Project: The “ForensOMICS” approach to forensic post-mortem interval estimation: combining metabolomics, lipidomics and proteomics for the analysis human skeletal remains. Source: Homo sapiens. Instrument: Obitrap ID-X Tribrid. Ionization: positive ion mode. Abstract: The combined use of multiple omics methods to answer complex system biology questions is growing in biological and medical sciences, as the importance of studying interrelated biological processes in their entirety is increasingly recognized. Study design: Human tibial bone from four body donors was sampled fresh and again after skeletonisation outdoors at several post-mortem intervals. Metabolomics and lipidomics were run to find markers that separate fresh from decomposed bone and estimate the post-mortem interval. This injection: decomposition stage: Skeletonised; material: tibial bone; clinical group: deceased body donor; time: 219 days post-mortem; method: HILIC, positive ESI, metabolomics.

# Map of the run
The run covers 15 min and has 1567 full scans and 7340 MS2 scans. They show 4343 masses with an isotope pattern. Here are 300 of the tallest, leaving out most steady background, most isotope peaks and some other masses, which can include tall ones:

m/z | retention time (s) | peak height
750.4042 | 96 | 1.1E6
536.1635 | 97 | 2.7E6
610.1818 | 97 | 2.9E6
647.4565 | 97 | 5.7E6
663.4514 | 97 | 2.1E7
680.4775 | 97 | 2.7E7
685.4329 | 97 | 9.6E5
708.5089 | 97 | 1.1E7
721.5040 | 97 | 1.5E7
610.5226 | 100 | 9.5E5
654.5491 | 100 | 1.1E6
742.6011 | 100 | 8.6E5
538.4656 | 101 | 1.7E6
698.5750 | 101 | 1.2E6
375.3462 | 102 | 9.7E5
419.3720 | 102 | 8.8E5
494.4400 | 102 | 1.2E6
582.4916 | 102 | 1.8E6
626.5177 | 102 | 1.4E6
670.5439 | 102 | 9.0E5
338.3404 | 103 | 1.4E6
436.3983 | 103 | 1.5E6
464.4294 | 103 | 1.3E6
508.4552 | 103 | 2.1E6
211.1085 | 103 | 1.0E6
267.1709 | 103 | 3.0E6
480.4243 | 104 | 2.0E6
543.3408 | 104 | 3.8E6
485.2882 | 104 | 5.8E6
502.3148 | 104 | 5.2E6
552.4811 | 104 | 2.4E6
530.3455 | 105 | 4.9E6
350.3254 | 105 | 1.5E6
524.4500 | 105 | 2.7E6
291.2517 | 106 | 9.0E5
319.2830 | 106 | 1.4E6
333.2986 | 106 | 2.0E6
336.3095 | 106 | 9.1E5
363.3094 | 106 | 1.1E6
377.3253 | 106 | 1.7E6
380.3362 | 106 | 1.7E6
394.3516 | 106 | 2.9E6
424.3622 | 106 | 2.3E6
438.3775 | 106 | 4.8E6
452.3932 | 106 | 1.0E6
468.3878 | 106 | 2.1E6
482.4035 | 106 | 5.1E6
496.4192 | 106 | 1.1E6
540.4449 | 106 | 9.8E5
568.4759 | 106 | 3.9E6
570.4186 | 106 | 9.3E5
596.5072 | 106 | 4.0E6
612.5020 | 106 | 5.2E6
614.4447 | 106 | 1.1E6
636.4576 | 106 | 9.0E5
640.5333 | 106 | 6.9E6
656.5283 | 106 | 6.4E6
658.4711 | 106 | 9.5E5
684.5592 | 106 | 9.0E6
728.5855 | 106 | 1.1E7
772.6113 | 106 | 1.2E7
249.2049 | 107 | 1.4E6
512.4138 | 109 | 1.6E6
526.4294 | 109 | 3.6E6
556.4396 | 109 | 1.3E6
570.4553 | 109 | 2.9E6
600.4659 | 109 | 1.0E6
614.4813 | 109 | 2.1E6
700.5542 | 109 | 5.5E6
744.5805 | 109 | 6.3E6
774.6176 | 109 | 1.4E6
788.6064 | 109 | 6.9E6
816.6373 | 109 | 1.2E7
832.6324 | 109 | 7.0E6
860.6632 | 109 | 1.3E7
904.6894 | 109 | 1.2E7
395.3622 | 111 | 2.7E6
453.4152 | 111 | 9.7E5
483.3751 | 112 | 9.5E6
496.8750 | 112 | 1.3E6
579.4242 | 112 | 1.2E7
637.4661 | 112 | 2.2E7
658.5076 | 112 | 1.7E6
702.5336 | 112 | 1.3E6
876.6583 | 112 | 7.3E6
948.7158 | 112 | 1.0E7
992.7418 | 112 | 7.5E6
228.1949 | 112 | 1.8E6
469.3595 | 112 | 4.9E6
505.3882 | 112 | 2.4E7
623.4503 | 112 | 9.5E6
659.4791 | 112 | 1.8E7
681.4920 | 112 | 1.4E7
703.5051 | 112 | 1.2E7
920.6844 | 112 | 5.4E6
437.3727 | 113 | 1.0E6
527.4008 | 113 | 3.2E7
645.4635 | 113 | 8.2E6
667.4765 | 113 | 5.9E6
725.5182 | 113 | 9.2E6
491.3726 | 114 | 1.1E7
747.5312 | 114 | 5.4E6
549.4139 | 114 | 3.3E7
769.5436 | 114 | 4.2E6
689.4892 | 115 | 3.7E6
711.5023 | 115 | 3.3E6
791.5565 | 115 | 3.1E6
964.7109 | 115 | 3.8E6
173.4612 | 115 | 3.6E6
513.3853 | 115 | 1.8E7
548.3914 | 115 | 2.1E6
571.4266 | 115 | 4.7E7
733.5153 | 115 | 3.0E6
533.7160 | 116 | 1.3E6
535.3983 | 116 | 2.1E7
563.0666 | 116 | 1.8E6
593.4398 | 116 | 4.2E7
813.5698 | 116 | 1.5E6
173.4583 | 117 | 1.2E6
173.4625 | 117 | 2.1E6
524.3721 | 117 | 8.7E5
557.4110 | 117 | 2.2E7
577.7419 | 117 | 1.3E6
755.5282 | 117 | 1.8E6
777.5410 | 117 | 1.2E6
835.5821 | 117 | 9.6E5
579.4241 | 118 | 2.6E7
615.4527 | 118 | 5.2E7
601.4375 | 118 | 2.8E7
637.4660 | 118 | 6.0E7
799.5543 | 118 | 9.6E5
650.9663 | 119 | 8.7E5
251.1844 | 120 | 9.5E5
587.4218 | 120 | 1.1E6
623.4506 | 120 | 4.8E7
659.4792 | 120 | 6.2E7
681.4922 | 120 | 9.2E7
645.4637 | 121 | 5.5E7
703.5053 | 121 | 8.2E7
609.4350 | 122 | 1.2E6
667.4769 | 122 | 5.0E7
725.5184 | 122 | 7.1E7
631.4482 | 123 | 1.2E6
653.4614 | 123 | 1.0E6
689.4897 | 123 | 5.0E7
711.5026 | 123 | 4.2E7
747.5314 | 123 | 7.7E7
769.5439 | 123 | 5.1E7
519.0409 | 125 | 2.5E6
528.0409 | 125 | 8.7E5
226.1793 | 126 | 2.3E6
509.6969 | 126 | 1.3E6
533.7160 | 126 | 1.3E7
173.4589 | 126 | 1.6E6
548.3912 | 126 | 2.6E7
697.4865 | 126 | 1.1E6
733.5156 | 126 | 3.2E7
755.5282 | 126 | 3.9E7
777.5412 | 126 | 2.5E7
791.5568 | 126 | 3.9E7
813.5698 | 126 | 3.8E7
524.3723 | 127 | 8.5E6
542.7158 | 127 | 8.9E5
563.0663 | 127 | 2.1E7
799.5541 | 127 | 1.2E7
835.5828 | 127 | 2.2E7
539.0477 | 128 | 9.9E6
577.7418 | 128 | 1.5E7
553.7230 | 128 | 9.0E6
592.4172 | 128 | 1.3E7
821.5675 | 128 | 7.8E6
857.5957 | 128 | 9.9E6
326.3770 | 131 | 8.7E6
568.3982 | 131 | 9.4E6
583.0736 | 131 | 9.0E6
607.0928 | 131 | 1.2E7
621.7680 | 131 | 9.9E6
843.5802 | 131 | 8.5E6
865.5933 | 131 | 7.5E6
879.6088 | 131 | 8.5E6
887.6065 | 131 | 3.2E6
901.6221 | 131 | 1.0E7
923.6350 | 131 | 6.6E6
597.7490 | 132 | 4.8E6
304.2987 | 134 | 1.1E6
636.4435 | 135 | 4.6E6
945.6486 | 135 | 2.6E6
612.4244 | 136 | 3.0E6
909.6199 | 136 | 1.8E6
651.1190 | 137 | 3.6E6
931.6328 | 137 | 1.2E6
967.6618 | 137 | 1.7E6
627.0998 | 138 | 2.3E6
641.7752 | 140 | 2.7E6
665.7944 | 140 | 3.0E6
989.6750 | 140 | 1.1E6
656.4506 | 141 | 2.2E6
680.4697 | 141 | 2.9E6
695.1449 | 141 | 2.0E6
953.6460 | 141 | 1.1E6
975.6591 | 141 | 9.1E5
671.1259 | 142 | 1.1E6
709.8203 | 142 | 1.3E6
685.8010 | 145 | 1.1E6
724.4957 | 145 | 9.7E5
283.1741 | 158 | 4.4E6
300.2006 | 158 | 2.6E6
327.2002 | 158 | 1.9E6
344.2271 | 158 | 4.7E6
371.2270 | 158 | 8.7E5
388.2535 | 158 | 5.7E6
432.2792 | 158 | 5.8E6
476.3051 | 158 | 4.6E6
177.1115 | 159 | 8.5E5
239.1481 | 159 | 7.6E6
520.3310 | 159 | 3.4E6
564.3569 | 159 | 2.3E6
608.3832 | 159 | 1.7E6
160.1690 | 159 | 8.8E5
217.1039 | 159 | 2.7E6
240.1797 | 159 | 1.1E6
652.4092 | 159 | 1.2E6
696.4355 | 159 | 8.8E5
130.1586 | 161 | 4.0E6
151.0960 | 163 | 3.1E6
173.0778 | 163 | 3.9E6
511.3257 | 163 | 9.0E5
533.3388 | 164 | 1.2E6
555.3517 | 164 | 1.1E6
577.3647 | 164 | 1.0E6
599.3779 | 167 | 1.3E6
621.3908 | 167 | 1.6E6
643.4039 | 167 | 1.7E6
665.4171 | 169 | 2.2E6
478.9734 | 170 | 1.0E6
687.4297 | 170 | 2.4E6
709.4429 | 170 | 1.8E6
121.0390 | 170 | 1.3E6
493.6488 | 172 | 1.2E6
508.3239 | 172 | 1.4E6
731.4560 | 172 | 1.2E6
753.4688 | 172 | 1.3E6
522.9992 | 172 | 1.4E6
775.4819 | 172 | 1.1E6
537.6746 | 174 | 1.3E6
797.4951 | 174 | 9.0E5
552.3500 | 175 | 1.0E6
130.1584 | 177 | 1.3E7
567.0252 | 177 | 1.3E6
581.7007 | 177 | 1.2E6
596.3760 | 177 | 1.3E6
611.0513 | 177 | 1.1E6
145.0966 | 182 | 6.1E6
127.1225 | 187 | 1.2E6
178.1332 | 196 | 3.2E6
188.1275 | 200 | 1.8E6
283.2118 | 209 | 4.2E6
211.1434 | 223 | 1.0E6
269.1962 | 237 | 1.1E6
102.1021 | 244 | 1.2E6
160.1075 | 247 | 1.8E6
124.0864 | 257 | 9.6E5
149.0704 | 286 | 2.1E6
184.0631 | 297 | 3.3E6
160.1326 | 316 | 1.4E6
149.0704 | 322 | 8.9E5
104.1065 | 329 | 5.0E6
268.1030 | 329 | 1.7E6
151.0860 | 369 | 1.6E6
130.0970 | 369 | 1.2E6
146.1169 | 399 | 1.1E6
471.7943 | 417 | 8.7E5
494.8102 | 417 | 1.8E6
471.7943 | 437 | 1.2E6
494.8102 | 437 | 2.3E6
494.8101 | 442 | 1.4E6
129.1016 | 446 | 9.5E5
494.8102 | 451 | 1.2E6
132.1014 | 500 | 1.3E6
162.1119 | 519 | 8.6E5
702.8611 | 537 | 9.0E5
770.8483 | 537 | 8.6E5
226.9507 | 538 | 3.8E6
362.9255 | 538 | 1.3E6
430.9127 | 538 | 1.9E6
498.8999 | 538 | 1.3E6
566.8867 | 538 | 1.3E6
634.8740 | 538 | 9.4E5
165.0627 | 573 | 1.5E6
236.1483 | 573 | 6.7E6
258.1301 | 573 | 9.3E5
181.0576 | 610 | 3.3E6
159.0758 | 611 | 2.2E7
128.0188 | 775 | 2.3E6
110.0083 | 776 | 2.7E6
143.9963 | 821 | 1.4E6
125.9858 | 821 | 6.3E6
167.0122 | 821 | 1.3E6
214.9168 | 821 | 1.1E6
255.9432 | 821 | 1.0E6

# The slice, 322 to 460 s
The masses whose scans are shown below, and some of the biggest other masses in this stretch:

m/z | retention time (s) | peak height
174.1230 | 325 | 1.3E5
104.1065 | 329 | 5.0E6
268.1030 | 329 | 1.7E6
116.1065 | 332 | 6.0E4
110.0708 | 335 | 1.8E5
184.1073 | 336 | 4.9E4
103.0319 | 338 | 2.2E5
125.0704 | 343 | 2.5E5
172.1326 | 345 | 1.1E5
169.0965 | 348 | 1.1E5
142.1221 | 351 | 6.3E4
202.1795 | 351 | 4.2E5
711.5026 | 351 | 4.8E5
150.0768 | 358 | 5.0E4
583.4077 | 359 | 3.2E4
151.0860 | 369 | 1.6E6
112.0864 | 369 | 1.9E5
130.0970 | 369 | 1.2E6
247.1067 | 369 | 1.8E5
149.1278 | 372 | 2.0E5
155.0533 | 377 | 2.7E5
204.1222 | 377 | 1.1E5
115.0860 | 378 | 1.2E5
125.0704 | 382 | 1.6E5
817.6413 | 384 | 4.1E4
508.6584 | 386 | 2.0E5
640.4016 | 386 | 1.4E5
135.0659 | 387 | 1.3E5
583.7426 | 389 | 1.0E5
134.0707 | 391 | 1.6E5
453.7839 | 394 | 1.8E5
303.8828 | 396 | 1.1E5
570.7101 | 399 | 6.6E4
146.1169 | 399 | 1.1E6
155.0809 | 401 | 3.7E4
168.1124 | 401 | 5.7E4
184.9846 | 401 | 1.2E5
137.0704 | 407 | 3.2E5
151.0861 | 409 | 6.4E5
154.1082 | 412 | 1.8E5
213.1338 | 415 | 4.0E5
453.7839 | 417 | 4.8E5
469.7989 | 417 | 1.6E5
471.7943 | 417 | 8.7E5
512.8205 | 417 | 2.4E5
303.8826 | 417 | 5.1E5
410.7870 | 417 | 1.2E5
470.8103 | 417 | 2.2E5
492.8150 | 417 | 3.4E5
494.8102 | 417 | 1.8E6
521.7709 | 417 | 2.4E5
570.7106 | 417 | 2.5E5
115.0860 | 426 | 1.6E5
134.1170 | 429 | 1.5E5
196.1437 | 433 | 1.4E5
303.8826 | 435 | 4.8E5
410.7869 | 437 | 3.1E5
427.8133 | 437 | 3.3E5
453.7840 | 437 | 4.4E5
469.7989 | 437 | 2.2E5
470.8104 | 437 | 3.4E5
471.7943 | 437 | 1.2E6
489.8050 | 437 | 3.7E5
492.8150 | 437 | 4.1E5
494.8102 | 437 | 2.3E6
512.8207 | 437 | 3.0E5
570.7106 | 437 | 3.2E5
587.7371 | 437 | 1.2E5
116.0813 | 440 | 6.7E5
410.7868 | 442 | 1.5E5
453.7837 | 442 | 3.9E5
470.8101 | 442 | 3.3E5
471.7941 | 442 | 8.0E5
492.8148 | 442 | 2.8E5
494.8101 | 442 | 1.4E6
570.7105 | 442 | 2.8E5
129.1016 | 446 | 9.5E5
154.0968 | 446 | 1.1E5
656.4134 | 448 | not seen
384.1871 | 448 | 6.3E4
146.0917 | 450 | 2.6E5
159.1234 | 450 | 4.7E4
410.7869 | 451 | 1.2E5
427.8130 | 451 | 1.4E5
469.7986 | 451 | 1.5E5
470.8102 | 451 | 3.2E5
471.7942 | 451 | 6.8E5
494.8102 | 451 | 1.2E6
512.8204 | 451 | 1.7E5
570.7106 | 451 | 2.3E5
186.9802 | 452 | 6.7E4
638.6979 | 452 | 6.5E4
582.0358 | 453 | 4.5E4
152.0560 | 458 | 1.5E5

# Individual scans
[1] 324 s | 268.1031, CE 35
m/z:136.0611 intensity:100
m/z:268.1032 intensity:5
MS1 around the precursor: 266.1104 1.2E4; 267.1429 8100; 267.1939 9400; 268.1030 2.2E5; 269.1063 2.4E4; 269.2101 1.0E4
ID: Ion formula C10H14N5O4+; adduct and structure open.
Chance of each structure for C10H13N5O4 [M+H]+:
0.15 2-(hydroxymethyl)-5-(2-imino-1H-purin-9-yl)oxolane-3,4-diol, N=c1nc2c(c[nH]1)ncn2C1OC(CO)C(O)C1O
0.06 Adenosine, Nc1ncnc2c1ncn2C1OC(CO)C(O)C1O
0.05 2-(6-aminopurin-9-yl)-5-methoxyoxolane-3,4-diol, COC1OC(n2cnc3c(N)ncnc32)C(O)C1O
0.74 other
Peaks:
268.1032 C10H14N5O4+ (precursor)
136.0611 C5H6N5+ (loss of C5H8O4)

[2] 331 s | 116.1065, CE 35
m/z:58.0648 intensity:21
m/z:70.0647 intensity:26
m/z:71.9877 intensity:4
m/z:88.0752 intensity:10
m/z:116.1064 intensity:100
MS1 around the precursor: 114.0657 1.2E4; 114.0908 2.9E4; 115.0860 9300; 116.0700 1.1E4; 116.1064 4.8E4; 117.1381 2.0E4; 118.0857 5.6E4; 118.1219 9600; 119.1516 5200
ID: Ion formula C6H14NO+; adduct and structure open.
Peaks:
116.1064 C6H14NO+ (precursor)
88.0752 C4H10NO+ (loss of C2H4)
70.0647 C4H8N+ (loss of C2H6O)
58.0648 C3H8N+ (loss of C3H6O)

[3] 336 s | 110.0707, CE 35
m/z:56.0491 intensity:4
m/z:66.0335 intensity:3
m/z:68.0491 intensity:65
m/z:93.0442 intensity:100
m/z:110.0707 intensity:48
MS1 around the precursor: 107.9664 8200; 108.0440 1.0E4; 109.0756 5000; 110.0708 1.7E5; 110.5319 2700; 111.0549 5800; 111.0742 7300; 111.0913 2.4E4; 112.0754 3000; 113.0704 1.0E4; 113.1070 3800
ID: C5H8N3+; most likely C5H7N3 as [M+H]+. No structure assigned.
Chance of each structure for C5H7N3 [M+H]+:
0.15 Brunfelsamidine (Pyrrole-3-carboxamidine), NC(N)=C1C=CN=C1
0.04 5-imino-4-methylpyrrol-2-amine, CC1=CC(N)=NC1=N
0.03 pyrrole-1-carboximidamide, N=C(N)n1cccc1
0.78 other
Peaks:
110.0707 C5H8N3+ (precursor)
93.0442 C5H5N2+ (loss of NH3)
68.0491 C4H6N+ (loss of CH2N2)

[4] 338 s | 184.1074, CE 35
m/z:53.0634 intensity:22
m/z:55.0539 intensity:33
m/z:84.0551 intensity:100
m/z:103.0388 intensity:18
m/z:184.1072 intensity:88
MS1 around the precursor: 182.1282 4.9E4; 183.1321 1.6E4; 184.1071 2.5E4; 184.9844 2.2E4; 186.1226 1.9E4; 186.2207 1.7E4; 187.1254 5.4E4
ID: C8H14N3O2+; most likely C8H13N3O2 as [M+H]+. No structure assigned.
Peaks:
184.1072 C8H14N3O2+ (precursor)
84.0551 C3H6N3+ (loss of C5H8O2)
55.0539 C4H7+ (loss of C4H7N3O2)

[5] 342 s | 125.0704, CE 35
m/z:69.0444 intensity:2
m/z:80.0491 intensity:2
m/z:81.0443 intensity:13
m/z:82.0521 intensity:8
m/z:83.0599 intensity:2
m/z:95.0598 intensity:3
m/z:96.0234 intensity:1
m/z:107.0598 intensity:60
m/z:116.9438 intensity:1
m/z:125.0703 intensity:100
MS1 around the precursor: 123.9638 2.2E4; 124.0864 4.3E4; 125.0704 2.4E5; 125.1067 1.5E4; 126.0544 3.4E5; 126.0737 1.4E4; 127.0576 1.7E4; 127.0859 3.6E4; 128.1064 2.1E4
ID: C6H9N2O+; most likely C6H8N2O as [M+H]+. No structure assigned.
Chance of each structure for C6H8N2O [M+H]+:
0.27 6,7-dihydro-5H-pyrrolo[1,2-a]imidazol-6-ol, OC1Cc2nccn2C1
0.08 3-(1H-imidazol-5-yl)prop-1-en-1-ol, OC=CCc1cnc[nH]1
0.65 other
Peaks:
125.0703 C6H9N2O+ (precursor)
107.0598 C6H7N2+ (loss of H2O)
95.0598 C5H7N2+ (loss of CH2O)
81.0443 C4H5N2+ (loss of C2H4O)
80.0491 C5H6N+ (loss of CH3NO)

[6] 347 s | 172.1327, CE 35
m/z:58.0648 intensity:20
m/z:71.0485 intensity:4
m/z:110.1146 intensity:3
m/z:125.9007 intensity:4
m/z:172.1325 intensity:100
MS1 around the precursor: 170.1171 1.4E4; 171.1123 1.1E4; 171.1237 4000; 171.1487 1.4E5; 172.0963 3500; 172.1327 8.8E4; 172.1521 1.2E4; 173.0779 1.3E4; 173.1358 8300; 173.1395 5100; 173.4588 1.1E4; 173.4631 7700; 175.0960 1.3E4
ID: Ion formula C9H18NO2+; adduct and structure open.
Peaks:
172.1325 C9H18NO2+ (precursor)
71.0485 C4H7O+ (loss of C5H11NO)
58.0648 C3H8N+ (loss of C6H10O2)

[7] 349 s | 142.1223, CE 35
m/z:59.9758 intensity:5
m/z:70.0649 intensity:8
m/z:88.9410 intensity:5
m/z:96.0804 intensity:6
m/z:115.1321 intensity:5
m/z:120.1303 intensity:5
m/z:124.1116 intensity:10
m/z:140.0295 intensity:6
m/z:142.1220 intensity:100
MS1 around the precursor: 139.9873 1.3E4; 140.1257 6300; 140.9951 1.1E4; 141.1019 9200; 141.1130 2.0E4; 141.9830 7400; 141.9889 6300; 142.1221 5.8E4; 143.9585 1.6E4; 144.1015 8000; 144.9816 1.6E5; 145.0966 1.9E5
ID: Best ion formula, uncertain: C8H16NO+.

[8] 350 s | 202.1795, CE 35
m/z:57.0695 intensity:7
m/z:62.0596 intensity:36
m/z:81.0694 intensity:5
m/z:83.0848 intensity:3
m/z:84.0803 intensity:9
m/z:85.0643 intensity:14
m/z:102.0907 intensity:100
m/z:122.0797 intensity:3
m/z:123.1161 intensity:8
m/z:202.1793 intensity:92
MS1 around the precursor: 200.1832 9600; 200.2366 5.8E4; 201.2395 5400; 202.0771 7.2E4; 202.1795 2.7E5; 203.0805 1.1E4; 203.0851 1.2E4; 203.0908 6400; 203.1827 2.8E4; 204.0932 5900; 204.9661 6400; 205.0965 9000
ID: [M+H]+ of 4-Hydroxy-1-(2-hydroxyethyl)-2,2,6,6-tetramethylpiperidine (C11H23NO2); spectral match. CC1(C)CC(O)CC(C)(C)N1CCO.
Peaks:
202.1793 C11H24NO2+ (precursor)
123.1161 C9H15+
102.0907 C5H12NO+ (loss of C6H12O)
85.0643 C5H9O+ (loss of C6H15NO)
84.0803 C5H10N+ tetrahydropyridinium (piperidine type)
83.0848 C6H11+ (loss of C5H13NO2)
81.0694 C6H9+
62.0596 C2H8NO+ (loss of C9H16O)
57.0695 C4H9+ (loss of C7H15NO2)

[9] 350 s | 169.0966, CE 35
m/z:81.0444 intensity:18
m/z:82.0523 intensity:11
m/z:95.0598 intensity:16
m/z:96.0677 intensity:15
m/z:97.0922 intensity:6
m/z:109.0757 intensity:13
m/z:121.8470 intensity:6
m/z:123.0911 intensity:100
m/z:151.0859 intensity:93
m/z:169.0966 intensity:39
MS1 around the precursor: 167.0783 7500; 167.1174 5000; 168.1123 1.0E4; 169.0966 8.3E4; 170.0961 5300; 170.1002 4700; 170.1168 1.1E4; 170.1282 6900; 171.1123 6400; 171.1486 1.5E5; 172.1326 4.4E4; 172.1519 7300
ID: C8H13N2O2+; most likely C8H12N2O2 as [M+H]+. No structure assigned.
Chance of each structure for C8H12N2O2 [M+H]+:
0.17 4-(1-methylimidazol-4-yl)butanoic acid, Cn1cnc(CCCC(=O)O)c1
0.09 4-(1-methylimidazol-2-yl)butanoic acid, Cn1ccnc1CCCC(=O)O
0.74 other
Peaks:
169.0966 C8H13N2O2+ (precursor)
151.0859 C8H11N2O+ (loss of H2O)
123.0911 C7H11N2+ (loss of CH2O2)
109.0757 C6H9N2+ (loss of C2H4O2)
95.0598 C5H7N2+ (loss of C3H6O2)
81.0444 C4H5N2+ (loss of C4H8O2)

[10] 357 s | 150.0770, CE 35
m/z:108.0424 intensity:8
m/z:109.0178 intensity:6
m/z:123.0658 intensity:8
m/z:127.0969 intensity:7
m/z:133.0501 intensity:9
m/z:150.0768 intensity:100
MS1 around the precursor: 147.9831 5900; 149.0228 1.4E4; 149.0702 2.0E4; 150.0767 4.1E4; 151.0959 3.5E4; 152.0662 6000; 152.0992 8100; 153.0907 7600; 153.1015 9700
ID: C6H8N5+; most likely C6H7N5 as [M+H]+. No structure assigned.
Chance of each structure for C6H7N5 [M+H]+:
0.42 3-methyladenine, Cn1cnc(N)c2ncnc1-2
0.12 7-Methyladenine, Cn1cnc2ncnc(N)c21
0.07 CNc1ncnc2nc[nH]c12
0.39 other
Peaks:
150.0768 C6H8N5+ (precursor)
133.0501 C6H5N4+ (loss of NH3)
123.0658 C5H7N4+ (loss of HCN)
108.0424 C4H4N4+•

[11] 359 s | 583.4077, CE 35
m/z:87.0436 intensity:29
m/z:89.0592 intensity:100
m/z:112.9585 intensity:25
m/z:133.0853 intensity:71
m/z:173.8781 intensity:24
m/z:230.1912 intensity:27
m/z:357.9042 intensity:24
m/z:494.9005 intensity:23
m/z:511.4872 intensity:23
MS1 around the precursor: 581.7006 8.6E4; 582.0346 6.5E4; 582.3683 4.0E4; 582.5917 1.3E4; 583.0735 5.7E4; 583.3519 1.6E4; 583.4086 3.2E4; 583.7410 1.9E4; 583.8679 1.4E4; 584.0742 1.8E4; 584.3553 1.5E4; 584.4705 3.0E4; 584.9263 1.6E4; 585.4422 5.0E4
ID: Formula: undetermined. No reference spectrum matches. The spectrum may be mixed.

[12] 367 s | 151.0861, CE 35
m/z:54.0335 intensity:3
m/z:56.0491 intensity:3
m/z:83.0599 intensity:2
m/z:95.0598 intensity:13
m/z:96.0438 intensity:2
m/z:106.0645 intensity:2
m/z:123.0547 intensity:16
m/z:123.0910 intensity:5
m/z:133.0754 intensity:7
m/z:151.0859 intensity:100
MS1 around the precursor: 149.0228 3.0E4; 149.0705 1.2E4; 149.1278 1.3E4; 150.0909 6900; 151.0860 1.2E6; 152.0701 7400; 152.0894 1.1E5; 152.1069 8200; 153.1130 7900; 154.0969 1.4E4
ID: C8H11N2O+; most likely C8H10N2O as [M+H]+. No structure assigned.
Chance of each structure for C8H10N2O [M+H]+:
0.13 7,8-Dihydro-3-methylpyrrolo[1,2-a]pyrimidin-2(6H)-one, Cc1cn2c(nc1=O)CCC2
0.87 other
Peaks:
151.0859 C8H11N2O+ (precursor)
133.0754 C8H9N2+ (loss of H2O)
123.0910 C7H11N2+ (loss of CO)
123.0547 C6H7N2O+ (loss of C2H4)
106.0645 C7H8N+ (loss of CH3NO)
96.0438 C5H6NO+ (loss of C3H5N)
95.0598 C5H7N2+ (loss of C3H4O)
83.0599 C4H7N2+ (loss of C4H4O)
56.0491 C3H6N+ (loss of C5H5NO)
54.0335 C3H4N+ (loss of C5H7NO)

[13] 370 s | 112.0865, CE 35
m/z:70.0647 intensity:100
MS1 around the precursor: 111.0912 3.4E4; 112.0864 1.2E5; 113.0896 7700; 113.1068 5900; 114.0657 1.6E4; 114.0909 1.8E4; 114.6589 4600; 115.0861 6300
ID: Ion formula C5H10N3+; adduct and structure open.
Peaks:
70.0647 C4H8N+ (loss of CH2N2)

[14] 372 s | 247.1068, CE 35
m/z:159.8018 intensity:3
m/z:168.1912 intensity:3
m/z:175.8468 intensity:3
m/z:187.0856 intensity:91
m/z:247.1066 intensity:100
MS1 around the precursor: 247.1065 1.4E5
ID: C13H15N2O3+; most likely C13H14N2O3 as [M+H]+. No structure assigned.
Peaks:
247.1066 C13H15N2O3+ (precursor)
187.0856 C11H11N2O+ (loss of C2H4O2)

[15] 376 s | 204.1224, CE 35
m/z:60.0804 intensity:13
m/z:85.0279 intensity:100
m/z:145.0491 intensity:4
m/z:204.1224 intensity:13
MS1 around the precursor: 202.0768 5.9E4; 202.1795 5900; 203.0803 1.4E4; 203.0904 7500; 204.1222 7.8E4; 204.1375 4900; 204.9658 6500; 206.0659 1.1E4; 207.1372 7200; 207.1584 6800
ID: Ion formula C9H18NO4+; adduct and structure open.
Peaks:
204.1224 C9H18NO4+ (precursor)
145.0491 C6H9O4+ (loss of C3H9N)
85.0279 C4H5O2+ (loss of C5H13NO2)
60.0804 C3H10N+ (loss of C6H8O4)

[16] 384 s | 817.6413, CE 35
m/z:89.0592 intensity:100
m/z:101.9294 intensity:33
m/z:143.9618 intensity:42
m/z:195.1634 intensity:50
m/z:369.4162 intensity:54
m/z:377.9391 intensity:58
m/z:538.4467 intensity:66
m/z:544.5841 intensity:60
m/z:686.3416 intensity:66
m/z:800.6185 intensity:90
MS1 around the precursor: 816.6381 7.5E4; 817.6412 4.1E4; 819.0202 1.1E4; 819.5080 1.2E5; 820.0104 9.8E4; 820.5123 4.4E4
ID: Best ion formula, uncertain: C42H90NO13+. The selected precursor is its M+1 isotope peak.

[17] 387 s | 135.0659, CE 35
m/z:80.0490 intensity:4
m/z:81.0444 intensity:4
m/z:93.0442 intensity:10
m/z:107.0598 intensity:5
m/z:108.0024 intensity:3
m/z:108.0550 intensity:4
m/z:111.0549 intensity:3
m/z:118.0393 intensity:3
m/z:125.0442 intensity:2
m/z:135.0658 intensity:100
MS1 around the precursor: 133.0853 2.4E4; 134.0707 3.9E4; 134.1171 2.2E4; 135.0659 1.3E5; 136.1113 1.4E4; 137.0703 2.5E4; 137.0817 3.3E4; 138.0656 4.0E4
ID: C6H7N4+; most likely C6H6N4 as [M+H]+. No structure assigned.
Peaks:
135.0658 C6H7N4+ (precursor)
118.0393 C6H4N3+ (loss of NH3)
108.0550 C5H6N3+ (loss of HCN)
93.0442 C5H5N2+ (loss of CH2N2)
81.0444 C4H5N2+ (loss of C2H2N2)
80.0490 C5H6N+ (loss of CHN3)

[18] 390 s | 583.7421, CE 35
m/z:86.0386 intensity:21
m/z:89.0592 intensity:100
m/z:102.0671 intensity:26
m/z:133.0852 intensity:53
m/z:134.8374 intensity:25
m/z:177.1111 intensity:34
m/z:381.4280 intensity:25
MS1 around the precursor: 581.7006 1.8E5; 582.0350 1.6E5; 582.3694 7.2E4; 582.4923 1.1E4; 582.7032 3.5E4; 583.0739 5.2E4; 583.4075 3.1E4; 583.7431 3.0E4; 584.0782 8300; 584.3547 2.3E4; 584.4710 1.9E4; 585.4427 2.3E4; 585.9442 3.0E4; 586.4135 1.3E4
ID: Formula: undetermined. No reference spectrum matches. The spectrum may be mixed.

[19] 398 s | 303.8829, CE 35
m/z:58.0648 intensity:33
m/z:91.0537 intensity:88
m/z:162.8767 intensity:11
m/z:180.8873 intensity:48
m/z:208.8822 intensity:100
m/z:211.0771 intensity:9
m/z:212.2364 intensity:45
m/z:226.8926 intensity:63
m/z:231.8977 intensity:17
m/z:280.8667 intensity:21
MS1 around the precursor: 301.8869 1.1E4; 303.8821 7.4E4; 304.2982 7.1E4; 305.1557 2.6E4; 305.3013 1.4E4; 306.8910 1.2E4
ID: Reads as inorganic or metal-containing ion. This scan alone may not settle the call.

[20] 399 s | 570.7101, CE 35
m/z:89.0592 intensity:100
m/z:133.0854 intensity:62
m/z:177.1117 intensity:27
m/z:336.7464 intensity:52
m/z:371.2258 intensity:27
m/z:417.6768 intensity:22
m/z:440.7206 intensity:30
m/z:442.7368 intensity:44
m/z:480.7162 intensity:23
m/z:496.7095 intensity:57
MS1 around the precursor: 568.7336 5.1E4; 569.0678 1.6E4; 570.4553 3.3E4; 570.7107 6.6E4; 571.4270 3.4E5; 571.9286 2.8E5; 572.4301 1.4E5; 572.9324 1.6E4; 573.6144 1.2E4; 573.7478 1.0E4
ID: Reads as inorganic or metal-containing ion. This scan alone may not settle the call.

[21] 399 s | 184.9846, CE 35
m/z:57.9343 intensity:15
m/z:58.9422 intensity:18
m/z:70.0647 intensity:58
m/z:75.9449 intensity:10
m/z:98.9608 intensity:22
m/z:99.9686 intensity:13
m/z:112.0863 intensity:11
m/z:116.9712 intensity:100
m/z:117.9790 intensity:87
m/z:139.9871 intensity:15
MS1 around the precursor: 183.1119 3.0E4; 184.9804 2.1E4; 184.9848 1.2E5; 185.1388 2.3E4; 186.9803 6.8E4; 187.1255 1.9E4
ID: Reads as inorganic or metal-containing ion.

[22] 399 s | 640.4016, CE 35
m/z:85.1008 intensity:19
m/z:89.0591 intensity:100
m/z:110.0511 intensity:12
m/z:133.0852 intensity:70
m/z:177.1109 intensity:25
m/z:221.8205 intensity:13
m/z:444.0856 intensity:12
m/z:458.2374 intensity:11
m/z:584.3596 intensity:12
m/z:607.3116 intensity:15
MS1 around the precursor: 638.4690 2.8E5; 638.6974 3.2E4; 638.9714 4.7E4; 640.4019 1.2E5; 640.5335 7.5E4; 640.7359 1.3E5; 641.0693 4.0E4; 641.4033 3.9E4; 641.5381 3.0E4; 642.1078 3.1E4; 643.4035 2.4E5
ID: Tentative formulas, best first: C34H58NO10+, score 0.08. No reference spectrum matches. The spectrum may be mixed.

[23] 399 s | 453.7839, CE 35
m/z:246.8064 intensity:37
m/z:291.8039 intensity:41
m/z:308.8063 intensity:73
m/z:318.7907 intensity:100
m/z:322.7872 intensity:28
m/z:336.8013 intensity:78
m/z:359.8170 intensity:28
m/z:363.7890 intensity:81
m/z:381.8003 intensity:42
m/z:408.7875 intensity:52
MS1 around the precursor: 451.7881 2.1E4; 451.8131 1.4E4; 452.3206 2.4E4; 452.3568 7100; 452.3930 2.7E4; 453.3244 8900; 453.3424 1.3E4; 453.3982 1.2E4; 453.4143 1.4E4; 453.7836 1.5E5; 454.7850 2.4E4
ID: Reads as inorganic or metal-containing ion. This scan alone may not settle the call.

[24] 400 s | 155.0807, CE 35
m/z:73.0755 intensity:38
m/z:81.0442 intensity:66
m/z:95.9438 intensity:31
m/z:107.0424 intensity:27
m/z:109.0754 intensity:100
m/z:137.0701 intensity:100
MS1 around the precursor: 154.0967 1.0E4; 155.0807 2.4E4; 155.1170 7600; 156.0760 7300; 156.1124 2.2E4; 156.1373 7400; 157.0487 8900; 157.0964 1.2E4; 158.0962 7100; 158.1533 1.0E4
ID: Tentatively 3-(1H-imidazol-4-yl)-2-methylpropanoic acid, CC(Cc1c[nH]cn1)C(=O)O (C7H10N2O2, [M+H]+). Likely class: Azoles.
Chance of each structure for C7H10N2O2 [M+H]+:
0.66 3-(1H-imidazol-4-yl)-2-methylpropanoic acid, CC(Cc1c[nH]cn1)C(=O)O
0.34 other
Peaks:
137.0701 C7H9N2O+ (loss of H2O)
109.0754 C6H9N2+ (loss of CH2O2)
81.0442 C4H5N2+ (loss of C3H6O2)
73.0755 C3H9N2+ (loss of C4H2O2)

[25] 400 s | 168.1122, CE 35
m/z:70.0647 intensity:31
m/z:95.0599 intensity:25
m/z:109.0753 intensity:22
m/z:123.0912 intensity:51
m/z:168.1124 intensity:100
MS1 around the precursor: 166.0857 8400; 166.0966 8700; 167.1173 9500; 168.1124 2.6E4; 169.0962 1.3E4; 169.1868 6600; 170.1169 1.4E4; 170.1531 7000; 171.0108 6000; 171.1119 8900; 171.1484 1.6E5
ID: Ion formula C8H14N3O+; adduct and structure open. This scan alone may not settle the call.
Peaks:
168.1124 C8H14N3O+ (precursor)
123.0912 C7H11N2+ (loss of CH3NO)
109.0753 C6H9N2+ (loss of C2H5NO)
95.0599 C5H7N2+ (loss of C3H7NO)
70.0647 C4H8N+ (loss of C4H6N2O)

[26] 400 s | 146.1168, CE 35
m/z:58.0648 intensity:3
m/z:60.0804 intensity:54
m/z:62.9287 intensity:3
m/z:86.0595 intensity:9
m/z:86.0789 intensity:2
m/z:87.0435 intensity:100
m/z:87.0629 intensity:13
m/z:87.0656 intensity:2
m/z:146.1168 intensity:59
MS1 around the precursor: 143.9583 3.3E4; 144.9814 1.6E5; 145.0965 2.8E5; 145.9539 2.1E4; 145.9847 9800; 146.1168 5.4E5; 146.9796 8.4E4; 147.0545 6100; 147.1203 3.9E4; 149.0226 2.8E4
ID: Tentatively Deoxycarnitine, C[N+](C)(C)CCCC(=O)O (C7H16NO2, [M]+).
Chance of each structure for C7H16NO2 [M]+:
0.60 Deoxycarnitine, C[N+](C)(C)CCCC(=O)O
0.10 Acetylcholine, CC(=O)OCC[N+](C)(C)C
0.30 other
Peaks:
146.1168 C7H16NO2+ (precursor)
87.0435 C4H7O2+ (loss of C3H9N)
86.0595 C4H8NO+ (loss of C3H8O)
60.0804 C3H10N+ (loss of C4H6O2)

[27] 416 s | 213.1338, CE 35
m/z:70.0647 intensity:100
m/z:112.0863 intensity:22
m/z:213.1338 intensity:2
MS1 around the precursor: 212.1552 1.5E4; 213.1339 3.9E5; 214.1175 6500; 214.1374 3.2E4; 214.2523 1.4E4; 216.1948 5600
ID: Ion formula C9H17N4O2+; adduct and structure open.
Peaks:
213.1338 C9H17N4O2+ (precursor)
112.0863 C5H10N3+ (loss of C4H7NO2)
70.0647 C4H8N+ (loss of C5H9N3O2)

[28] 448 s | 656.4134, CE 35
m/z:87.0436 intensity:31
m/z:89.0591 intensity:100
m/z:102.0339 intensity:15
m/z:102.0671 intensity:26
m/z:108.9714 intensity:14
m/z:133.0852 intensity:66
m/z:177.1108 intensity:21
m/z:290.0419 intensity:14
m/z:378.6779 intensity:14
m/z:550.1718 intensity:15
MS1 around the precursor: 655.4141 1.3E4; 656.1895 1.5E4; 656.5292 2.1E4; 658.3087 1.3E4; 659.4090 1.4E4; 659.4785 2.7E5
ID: Formula: undetermined. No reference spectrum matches.

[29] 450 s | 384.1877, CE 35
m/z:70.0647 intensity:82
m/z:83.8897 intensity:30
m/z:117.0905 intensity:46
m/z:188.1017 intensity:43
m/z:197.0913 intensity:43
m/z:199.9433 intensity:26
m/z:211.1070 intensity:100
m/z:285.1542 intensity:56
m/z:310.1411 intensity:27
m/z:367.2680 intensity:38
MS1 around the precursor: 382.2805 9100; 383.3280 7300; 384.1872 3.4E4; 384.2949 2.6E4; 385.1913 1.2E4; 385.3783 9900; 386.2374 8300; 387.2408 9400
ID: C16H26N5O6+; most likely C16H25N5O6 as [M+H]+. No structure assigned. This scan alone may not settle the call.
Chance of each structure for C16H25N5O6 [M+H]+:
0.14 CC(NC(=O)C1CCCN1C(=O)CNC(=O)C1CC(O)CN1C=O)C(N)=O (in silico)
0.86 other
Peaks:
285.1542 C12H21N4O4+ (loss of C4H5NO2)
211.1070 C10H15N2O3+ (loss of C6H11N3O3)
197.0913 C9H13N2O3+ (loss of C7H13N3O3)
188.1017 C7H14N3O3+ (loss of C9H12N2O3)
117.0905 C6H13O2+
70.0647 C4H8N+

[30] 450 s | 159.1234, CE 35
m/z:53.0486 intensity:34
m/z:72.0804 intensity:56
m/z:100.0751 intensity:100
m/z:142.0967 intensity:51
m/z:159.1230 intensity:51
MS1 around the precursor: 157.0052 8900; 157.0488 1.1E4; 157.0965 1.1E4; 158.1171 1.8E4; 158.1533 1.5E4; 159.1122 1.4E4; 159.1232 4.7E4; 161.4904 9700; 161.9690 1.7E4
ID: C6H15N4O+; most likely C6H14N4O as [M+H]+. No structure assigned.
Chance of each structure for C6H14N4O [M+H]+:
0.08 2-[(4S)-4-amino-5-oxopentyl]guanidine, N=C(N)NCCCC(N)C=O
0.03 N-[4-(diaminomethylideneamino)butyl]formamide, N=C(N)NCCCCNC=O (in silico)
0.89 other
Peaks:
159.1230 C6H15N4O+ (precursor)
142.0967 C6H12N3O+ (loss of NH3)
100.0751 C5H10NO+ (loss of CH5N3)
72.0804 C4H10N+ (loss of C2H5N3O)

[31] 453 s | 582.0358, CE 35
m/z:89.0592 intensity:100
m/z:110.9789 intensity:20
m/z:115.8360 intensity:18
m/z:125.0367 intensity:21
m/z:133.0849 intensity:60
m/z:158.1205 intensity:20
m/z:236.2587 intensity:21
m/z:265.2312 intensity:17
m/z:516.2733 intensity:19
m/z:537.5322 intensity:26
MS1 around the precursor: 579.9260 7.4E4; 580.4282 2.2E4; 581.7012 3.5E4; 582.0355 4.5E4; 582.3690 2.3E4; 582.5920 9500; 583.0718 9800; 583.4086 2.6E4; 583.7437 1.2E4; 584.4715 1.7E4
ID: Formula: undetermined. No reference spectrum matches. The spectrum may be mixed.

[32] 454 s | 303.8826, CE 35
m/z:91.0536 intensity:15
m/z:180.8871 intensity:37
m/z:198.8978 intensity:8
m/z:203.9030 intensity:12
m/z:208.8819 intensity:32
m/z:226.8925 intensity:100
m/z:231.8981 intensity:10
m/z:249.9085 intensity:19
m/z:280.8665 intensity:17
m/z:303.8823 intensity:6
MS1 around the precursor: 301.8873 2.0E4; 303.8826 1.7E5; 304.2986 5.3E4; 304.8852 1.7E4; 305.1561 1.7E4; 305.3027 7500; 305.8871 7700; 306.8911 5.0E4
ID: Reads as inorganic or metal-containing ion.

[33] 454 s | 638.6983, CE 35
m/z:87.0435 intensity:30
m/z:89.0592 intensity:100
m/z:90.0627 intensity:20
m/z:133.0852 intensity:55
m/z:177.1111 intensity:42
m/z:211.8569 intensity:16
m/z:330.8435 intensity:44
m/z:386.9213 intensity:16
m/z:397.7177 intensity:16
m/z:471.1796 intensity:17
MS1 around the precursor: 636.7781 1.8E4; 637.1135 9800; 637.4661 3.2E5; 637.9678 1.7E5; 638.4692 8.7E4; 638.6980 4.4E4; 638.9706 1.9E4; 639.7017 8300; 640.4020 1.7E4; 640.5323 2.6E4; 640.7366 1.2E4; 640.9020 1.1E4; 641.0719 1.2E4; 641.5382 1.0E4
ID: Formula: undetermined. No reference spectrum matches. The spectrum may be mixed.

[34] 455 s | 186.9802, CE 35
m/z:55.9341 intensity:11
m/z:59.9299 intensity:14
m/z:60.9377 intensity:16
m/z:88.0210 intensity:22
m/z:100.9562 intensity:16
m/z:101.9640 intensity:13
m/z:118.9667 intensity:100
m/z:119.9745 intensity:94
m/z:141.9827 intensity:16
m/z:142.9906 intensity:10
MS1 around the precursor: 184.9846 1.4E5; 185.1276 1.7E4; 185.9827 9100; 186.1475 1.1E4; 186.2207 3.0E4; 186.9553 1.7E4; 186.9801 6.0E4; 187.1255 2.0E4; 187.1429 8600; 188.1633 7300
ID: Reads as inorganic or metal-containing ion.

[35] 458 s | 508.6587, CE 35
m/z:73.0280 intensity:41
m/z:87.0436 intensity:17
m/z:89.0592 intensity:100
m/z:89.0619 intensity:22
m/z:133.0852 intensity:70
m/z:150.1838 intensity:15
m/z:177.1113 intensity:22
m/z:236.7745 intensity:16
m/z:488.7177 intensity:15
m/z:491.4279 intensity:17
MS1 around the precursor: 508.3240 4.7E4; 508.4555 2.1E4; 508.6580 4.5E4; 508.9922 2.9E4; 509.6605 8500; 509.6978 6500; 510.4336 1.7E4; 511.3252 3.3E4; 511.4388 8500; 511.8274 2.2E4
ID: Formula: undetermined. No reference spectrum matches. The spectrum may be mixed.

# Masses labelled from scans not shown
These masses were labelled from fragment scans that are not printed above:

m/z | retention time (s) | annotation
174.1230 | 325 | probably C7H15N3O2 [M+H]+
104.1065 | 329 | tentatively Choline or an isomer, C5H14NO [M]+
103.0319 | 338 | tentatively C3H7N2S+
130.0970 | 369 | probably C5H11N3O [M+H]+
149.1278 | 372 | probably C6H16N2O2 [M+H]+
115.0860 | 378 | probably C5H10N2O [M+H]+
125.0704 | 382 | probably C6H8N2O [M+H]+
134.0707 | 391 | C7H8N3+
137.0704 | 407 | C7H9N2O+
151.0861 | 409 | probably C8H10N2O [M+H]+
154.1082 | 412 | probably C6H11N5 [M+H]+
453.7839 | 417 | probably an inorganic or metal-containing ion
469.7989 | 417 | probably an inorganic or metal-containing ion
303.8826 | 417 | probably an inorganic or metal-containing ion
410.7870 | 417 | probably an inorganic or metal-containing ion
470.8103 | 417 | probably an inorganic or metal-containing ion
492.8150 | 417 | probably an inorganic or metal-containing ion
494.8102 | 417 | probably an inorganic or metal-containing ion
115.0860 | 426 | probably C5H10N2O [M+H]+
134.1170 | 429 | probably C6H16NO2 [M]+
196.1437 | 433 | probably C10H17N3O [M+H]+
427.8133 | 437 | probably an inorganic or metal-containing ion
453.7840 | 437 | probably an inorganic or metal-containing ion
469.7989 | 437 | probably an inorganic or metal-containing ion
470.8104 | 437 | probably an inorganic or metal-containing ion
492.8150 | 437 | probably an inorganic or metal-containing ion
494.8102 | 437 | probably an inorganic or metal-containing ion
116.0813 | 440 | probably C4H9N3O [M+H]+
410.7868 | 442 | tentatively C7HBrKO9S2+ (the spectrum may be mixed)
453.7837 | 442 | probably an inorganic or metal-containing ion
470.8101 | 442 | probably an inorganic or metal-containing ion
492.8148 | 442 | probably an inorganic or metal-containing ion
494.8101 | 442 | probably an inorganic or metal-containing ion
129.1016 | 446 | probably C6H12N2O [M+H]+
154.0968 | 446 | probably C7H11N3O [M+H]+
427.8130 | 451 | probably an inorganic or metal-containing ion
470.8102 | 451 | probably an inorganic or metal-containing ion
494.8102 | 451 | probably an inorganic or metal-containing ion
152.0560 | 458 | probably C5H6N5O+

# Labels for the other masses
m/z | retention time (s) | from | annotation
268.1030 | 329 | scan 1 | C10H14N5O4+
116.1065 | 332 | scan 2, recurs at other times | C6H14NO+ (perhaps background, or a peak's tail)
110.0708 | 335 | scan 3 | probably C5H7N3 [M+H]+
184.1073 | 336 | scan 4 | probably C8H13N3O2 [M+H]+
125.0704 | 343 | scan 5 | probably C6H8N2O [M+H]+
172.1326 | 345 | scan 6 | C9H18NO2+
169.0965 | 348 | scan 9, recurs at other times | probably C8H12N2O2 [M+H]+ (perhaps background, or a peak's tail)
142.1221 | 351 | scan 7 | tentatively C8H16NO+
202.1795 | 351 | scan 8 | putatively 4-Hydroxy-1-(2-hydroxyethyl)-2,2,6,6-tetramethylpiperidine, C11H23NO2 [M+H]+, usually a lab contaminant
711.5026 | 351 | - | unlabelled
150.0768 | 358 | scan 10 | probably C6H7N5 [M+H]+
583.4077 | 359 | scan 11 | unlabelled
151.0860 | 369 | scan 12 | probably C8H10N2O [M+H]+
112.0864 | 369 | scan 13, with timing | probably [M+H-H2O]+ of the molecule that gives 130.0970 (C5H11N3O)
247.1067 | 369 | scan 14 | probably C13H14N2O3 [M+H]+
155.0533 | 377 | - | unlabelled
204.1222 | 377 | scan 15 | C9H18NO4+
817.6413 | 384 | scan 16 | perhaps an isotope peak of C42H90NO13+
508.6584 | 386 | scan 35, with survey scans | probably an isotope peak of 508.3239
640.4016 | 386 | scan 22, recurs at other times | unlabelled (perhaps background, or a peak's tail)
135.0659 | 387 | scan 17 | probably C6H6N4 [M+H]+
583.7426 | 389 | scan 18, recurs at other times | unlabelled (perhaps background, or a peak's tail)
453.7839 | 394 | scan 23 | probably an inorganic or metal-containing ion
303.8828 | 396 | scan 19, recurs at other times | probably an inorganic or metal-containing ion (perhaps background, or a peak's tail)
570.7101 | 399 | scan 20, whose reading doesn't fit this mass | unlabelled
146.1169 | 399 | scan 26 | tentatively Deoxycarnitine, C7H16NO2 [M]+
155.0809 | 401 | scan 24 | tentatively 3-(1H-imidazol-4-yl)-2-methylpropanoic acid, C7H10N2O2 [M+H]+
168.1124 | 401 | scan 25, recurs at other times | probably C8H14N3O+ (perhaps background, or a peak's tail)
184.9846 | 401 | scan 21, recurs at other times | probably an inorganic or metal-containing ion (perhaps background, or a peak's tail)
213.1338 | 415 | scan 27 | C9H17N4O2+
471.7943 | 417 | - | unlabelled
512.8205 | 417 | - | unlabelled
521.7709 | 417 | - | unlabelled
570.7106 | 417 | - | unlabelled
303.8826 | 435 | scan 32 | probably an inorganic or metal-containing ion
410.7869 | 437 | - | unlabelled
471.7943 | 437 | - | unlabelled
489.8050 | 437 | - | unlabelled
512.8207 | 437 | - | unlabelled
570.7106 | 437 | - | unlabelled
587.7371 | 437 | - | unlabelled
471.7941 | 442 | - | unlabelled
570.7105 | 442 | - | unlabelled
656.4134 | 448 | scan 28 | unlabelled
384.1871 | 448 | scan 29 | probably C16H25N5O6 [M+H]+
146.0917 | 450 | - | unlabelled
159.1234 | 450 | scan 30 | probably C6H14N4O [M+H]+
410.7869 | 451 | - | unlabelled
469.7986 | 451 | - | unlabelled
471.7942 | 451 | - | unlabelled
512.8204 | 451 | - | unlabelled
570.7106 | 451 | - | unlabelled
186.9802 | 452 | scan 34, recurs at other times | probably an inorganic or metal-containing ion (perhaps background, or a peak's tail)
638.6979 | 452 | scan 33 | unlabelled
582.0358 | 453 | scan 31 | unlabelled

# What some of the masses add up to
- At 369 s, 2 masses probably come from one molecule, C5H11N3O: 130.0970 [M+H]+ and 112.0864 [M+H-H2O]+.